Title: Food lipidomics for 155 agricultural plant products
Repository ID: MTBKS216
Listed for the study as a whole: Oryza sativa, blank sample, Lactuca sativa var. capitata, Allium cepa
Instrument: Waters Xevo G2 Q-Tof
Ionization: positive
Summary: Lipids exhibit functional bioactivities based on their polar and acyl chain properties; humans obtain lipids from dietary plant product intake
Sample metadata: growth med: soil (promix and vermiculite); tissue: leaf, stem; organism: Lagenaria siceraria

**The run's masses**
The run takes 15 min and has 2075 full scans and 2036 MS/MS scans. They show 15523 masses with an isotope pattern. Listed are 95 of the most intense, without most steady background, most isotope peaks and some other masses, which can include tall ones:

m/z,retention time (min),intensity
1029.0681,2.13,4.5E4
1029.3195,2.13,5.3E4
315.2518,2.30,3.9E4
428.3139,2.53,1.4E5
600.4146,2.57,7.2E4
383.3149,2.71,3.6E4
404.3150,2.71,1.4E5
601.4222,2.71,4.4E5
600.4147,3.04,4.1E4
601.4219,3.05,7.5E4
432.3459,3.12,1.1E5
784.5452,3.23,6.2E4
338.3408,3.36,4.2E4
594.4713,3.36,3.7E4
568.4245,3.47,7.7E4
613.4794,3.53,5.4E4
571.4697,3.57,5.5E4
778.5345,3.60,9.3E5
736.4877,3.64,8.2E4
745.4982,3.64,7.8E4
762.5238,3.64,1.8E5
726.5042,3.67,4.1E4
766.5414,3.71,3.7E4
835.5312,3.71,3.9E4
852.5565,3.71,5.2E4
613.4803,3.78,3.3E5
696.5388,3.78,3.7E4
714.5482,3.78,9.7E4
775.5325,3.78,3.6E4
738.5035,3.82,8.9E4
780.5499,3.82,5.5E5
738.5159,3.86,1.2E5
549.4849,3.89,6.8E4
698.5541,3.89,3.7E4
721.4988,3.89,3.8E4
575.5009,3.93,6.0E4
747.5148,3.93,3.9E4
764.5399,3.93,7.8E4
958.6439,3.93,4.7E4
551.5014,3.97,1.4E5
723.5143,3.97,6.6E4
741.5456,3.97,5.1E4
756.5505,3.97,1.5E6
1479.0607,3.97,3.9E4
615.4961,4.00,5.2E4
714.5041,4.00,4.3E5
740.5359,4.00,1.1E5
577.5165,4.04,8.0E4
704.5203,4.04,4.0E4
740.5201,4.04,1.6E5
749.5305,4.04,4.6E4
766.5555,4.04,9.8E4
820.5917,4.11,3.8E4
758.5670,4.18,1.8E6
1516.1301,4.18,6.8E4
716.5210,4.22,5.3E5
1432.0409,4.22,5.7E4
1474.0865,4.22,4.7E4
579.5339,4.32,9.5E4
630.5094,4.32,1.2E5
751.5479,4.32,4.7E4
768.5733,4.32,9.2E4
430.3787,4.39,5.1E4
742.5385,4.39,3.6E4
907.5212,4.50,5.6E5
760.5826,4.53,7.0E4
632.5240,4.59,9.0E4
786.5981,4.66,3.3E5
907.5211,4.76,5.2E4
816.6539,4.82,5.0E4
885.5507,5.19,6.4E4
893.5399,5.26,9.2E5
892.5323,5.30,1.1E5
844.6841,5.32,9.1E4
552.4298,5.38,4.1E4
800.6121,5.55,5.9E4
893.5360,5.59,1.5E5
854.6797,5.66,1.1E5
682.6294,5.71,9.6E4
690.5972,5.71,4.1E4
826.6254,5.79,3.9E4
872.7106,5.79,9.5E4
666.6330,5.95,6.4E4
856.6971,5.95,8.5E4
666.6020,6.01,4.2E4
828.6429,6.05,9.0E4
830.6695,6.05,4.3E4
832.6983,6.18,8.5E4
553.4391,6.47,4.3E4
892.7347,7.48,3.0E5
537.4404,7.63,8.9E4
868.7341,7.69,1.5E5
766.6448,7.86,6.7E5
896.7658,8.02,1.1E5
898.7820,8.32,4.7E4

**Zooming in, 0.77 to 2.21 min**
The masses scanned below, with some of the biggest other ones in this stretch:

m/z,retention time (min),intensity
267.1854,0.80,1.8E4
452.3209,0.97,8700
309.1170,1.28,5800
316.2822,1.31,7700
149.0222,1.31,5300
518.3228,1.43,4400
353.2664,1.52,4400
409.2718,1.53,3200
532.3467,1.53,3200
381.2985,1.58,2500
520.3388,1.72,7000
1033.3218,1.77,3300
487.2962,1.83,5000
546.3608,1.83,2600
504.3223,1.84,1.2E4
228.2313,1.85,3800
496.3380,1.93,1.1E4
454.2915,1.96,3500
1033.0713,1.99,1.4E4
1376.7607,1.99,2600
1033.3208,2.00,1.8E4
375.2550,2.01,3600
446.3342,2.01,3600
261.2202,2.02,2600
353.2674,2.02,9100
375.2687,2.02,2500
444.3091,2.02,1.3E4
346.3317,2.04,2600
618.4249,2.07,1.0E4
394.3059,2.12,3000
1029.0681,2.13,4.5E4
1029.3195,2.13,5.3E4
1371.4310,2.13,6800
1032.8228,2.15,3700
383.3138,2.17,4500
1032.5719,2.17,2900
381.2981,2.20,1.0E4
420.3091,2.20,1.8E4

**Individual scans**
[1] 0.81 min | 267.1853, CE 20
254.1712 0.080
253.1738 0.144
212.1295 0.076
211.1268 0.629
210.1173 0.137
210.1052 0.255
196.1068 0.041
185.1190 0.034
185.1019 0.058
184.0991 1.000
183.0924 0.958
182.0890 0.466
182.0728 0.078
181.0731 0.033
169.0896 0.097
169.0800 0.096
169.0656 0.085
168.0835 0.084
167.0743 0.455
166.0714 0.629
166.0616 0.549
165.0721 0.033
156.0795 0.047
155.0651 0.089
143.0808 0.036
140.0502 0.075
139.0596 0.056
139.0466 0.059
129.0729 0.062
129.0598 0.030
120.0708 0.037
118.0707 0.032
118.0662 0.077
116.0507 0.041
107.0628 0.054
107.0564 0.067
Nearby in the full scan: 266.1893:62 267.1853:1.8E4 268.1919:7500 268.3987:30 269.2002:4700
Composition C18H23N2+; not identified further. A better scan would help confirm this. Much of the strong signal is not assigned to this ion.

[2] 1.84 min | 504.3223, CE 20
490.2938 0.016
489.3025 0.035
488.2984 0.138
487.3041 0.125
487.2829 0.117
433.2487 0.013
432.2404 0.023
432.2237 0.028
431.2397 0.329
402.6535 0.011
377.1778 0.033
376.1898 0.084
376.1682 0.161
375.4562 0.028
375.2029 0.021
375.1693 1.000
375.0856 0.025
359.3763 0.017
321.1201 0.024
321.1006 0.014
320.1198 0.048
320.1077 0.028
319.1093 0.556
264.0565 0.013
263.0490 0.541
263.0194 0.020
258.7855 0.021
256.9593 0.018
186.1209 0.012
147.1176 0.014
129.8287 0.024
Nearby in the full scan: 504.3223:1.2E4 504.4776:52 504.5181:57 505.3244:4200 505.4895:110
Ion formula probably C29H47NO4P+. Another ion of the same compound would help confirm this.

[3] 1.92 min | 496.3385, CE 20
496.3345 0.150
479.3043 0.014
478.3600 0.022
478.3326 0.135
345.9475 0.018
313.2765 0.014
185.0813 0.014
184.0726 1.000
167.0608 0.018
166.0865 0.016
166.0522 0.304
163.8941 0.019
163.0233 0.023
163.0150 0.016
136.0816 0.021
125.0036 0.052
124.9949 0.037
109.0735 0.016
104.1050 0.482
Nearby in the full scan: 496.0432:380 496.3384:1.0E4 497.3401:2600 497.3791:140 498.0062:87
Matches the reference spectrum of LPC 16:0: C24H51NO7P, ion [M]+. The spectrum gives chain length, not branching or attachment site. Compound class: lysophosphatidylcholine.

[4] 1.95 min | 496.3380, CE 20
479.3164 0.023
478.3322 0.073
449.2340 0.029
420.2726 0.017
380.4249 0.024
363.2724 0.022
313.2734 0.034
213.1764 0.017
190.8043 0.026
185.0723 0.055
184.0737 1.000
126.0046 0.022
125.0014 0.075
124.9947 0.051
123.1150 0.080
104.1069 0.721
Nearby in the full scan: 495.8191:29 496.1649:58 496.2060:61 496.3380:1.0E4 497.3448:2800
Assigned product ions: 478.3322 C24H49NO6P+, 184.0737 C5H15NO4P+, 104.1069 C5H14NO+. LPC 16:0, C24H50NO7P, [M+H]+; lysophosphatidylcholine by its class-specific fragments.

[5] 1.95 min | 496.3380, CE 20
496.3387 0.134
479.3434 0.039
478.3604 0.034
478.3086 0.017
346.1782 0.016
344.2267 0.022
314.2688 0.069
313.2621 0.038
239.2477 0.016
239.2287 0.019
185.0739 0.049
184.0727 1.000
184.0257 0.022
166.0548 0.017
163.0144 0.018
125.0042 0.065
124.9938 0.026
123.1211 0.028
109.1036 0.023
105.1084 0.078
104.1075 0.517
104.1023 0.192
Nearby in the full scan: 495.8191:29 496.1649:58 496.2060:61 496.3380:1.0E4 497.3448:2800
Fragments: 184.0727 C5H15NO4P+, 104.1075 C5H14NO+. Fragments are those of a lysophosphatidylcholine. Mass fits LPC 16:0, C24H50NO7P, as [M+H]+.

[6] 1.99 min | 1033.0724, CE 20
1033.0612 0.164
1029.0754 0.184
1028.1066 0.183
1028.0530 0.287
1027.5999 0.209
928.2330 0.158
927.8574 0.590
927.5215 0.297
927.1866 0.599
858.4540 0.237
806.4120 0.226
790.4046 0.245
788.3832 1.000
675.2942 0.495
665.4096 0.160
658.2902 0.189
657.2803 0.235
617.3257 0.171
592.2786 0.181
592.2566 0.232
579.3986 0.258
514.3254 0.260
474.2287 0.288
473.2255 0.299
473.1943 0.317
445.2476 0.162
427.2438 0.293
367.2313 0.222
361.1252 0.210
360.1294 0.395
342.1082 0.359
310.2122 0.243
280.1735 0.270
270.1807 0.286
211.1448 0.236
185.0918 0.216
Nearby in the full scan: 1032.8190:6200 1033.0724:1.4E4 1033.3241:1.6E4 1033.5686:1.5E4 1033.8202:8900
Likely multiply charged ion. Another ion of the same compound would help confirm this. Estimated probability 0.90. The spectrum may be mixed.

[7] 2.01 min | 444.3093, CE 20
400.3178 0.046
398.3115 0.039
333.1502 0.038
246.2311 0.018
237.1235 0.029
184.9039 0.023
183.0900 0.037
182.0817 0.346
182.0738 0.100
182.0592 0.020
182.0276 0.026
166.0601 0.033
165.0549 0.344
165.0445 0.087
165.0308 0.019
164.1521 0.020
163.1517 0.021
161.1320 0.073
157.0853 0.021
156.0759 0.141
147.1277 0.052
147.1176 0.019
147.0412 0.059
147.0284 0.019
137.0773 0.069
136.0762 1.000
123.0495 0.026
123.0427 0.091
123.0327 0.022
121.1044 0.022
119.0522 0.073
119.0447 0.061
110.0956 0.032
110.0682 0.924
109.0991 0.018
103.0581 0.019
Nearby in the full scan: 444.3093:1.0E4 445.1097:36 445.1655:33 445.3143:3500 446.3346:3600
Fragments: 182.0817 C9H12NO3+, 165.0549 C9H9O3+, 136.0762 C8H10NO+. Lipid FA 18:2 amide of tyrosine (C27H41NO4, [M+H]+); chains and positions are not fixed. Estimated probability 0.90.

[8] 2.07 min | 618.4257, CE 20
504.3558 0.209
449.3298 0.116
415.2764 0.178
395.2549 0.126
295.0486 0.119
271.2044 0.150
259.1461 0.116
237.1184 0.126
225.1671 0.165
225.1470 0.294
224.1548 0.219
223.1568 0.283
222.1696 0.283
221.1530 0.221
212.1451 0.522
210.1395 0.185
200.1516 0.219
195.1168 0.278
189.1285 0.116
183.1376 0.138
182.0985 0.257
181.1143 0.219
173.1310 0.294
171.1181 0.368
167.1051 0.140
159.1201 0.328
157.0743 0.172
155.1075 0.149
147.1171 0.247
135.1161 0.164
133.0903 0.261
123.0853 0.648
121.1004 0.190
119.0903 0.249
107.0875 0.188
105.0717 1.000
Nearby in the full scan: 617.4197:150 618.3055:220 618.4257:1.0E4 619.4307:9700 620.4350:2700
Small ions: 171.1181 C13H15+, 155.1075 C9H15O2+, 147.1171 C11H15+.

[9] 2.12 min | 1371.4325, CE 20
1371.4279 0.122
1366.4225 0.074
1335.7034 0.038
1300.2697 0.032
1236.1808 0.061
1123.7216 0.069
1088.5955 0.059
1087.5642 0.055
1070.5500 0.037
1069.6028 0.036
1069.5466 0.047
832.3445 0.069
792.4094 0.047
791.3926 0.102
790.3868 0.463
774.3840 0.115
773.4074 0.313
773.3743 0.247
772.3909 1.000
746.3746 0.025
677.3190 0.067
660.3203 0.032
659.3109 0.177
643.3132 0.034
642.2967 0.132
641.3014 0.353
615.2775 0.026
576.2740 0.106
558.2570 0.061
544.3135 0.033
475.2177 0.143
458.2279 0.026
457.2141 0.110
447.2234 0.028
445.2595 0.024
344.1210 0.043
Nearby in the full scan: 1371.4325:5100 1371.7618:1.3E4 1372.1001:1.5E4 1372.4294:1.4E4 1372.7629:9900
Likely multiply charged ion. Another ion of the same compound would help confirm this. Estimated probability 0.90. The spectrum may be mixed.

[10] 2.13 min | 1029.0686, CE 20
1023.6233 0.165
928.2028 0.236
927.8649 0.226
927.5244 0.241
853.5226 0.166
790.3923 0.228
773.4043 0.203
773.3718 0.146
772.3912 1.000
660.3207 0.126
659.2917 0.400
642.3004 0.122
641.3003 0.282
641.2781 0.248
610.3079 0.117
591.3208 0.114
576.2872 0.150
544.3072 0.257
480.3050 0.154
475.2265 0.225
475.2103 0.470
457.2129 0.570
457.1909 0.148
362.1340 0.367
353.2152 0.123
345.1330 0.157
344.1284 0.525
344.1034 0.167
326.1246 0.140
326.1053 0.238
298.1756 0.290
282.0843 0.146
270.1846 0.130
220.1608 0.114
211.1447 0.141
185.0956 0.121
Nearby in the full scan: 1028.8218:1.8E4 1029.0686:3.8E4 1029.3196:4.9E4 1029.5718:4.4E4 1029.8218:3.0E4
Likely multiply charged ion. Another ion of the same compound would help confirm this. Estimated probability 0.90. The spectrum may be mixed.

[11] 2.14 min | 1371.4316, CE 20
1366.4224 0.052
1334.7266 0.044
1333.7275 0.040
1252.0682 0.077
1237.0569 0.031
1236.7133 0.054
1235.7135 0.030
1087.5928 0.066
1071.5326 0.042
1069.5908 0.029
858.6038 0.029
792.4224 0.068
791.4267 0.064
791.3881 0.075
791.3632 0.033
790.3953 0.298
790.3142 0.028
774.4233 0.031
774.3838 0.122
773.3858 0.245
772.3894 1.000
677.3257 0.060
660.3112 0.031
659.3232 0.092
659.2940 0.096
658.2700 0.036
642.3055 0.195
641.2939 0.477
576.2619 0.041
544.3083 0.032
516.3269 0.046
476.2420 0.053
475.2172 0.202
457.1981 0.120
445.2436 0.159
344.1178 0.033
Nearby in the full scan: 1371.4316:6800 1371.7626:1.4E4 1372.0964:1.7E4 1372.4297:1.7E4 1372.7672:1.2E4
Likely multiply charged ion. Another ion of the same compound would help confirm this. Estimated probability 0.90. The spectrum may be mixed.

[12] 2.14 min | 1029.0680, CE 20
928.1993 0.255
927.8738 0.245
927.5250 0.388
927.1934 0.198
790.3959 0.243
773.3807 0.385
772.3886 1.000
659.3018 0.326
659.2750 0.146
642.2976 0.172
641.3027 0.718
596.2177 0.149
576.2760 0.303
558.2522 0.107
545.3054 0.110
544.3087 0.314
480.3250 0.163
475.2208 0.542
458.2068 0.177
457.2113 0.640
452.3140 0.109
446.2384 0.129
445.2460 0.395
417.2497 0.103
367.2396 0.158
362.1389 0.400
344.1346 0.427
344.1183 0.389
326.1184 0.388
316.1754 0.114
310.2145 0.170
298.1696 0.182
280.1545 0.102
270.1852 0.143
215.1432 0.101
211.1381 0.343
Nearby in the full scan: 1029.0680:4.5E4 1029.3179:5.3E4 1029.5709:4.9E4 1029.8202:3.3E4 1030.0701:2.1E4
Likely multiply charged ion. Another ion of the same compound would help confirm this. Estimated probability 0.90. The spectrum may be mixed.

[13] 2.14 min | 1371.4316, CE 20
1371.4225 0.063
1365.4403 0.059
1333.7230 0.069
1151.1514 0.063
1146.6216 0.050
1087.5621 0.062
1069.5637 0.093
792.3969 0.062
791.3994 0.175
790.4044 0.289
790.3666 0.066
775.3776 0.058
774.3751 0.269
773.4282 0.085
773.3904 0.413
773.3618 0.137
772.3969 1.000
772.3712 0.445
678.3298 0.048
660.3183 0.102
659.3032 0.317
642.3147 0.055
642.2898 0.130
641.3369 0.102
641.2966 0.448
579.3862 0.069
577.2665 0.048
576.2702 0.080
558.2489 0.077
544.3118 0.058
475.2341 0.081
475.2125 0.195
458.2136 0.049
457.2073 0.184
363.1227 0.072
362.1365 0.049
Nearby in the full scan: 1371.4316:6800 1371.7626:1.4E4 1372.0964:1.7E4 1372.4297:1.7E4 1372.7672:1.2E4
Likely multiply charged ion. Another ion of the same compound would help confirm this. Estimated probability 0.90. The spectrum may be mixed.

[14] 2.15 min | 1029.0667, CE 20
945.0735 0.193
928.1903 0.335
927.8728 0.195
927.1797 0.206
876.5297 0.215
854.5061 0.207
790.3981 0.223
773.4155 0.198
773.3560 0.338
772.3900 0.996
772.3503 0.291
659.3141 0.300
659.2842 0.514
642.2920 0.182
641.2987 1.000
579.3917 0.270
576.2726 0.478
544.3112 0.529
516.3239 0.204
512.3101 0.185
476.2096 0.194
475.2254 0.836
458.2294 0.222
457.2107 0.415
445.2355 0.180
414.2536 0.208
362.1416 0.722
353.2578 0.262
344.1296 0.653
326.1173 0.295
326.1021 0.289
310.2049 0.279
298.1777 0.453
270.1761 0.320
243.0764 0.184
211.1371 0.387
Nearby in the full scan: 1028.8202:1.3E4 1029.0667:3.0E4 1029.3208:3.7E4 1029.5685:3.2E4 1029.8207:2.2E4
Likely multiply charged ion. Another ion of the same compound would help confirm this. Estimated probability 0.90. The spectrum may be mixed.

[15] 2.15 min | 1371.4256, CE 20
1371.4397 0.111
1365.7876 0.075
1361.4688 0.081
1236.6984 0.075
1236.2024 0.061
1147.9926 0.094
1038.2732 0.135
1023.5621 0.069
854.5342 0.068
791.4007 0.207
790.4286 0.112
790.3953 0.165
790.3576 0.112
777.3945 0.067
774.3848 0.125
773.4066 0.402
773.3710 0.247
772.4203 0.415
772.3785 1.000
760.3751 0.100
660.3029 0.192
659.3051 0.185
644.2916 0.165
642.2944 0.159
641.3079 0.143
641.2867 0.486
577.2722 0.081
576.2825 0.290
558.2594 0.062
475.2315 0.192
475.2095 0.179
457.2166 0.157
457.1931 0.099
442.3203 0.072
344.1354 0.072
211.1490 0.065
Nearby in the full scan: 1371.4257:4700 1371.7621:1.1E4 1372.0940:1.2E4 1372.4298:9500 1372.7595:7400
Likely multiply charged ion. Another ion of the same compound would help confirm this. Estimated probability 0.90. The spectrum may be mixed.

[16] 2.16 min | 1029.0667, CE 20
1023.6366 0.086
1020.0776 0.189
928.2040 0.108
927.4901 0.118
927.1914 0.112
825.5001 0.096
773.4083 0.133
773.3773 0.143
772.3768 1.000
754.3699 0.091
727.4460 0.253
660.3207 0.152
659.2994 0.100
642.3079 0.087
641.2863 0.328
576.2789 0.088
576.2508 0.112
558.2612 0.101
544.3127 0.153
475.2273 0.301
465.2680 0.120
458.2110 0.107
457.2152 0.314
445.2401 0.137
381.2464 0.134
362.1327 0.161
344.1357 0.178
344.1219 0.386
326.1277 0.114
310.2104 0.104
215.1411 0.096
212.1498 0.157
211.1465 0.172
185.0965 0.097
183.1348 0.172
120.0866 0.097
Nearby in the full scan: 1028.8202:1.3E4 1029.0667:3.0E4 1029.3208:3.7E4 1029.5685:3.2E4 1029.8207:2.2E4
Likely multiply charged ion. Another ion of the same compound would help confirm this. Estimated probability 0.90. The spectrum may be mixed.

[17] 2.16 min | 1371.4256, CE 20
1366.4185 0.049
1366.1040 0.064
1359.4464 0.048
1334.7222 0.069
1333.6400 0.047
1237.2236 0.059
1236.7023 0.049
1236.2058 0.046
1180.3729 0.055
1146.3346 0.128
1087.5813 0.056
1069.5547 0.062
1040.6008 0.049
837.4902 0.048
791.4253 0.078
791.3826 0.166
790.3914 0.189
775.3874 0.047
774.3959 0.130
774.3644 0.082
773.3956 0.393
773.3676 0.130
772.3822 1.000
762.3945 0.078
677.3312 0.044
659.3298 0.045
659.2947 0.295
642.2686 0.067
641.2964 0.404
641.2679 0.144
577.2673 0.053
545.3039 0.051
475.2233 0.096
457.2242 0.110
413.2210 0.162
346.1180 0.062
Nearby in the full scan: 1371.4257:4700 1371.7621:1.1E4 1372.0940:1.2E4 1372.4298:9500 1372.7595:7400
Likely multiply charged ion. Another ion of the same compound would help confirm this. Estimated probability 0.90. The spectrum may be mixed.

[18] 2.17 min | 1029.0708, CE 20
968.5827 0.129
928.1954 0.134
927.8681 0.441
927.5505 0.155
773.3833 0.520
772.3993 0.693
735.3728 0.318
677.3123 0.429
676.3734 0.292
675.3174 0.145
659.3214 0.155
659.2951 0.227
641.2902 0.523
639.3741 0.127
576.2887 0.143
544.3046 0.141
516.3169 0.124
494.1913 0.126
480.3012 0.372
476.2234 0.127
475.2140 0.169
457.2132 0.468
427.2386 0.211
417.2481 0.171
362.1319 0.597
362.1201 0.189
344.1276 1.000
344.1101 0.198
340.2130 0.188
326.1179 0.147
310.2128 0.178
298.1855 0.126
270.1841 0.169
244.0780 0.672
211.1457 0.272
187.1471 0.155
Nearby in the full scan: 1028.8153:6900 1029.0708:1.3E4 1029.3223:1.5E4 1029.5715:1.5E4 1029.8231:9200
Likely multiply charged ion. Another ion of the same compound would help confirm this. Estimated probability 0.90. The spectrum may be mixed.

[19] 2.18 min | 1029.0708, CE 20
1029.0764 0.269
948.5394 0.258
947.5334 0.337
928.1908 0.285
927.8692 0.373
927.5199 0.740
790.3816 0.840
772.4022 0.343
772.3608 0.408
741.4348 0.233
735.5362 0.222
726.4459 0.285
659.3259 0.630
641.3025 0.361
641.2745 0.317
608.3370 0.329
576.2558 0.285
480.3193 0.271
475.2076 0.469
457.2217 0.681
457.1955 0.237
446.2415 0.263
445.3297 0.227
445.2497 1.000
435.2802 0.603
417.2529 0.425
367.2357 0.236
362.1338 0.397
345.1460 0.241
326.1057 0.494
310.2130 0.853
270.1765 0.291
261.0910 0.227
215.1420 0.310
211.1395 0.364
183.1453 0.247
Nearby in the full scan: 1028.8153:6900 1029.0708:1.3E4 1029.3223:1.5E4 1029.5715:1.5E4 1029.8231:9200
Likely multiply charged ion. Another ion of the same compound would help confirm this. Estimated probability 0.90. The spectrum may be mixed.

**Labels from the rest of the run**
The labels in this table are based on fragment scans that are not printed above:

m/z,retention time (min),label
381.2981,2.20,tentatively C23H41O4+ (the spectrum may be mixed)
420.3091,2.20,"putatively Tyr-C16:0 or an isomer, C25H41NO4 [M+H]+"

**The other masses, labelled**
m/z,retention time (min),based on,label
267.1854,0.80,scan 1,probably C18H23N2+ (the spectrum may be mixed)
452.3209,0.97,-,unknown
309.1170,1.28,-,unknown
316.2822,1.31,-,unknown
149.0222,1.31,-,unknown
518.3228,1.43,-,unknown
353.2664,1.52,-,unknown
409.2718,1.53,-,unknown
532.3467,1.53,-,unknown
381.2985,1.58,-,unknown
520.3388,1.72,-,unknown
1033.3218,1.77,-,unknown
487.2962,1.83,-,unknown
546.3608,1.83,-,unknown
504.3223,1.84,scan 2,tentatively C29H47NO4P+
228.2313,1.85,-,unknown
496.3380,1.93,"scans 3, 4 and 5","putatively LPC 16:0, C24H51NO7P [M]+"
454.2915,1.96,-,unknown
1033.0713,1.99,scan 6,probably a multiply charged ion
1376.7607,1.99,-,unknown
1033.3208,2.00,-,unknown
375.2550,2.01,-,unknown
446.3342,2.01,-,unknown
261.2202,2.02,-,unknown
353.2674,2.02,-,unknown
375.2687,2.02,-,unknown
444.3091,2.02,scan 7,"FA 18:2 amide of tyrosine, C27H41NO4 [M+H]+"
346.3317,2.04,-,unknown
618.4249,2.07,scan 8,unknown
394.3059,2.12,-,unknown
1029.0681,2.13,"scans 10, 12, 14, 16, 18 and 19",probably a multiply charged ion
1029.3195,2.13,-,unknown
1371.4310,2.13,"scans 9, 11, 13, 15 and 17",probably a multiply charged ion
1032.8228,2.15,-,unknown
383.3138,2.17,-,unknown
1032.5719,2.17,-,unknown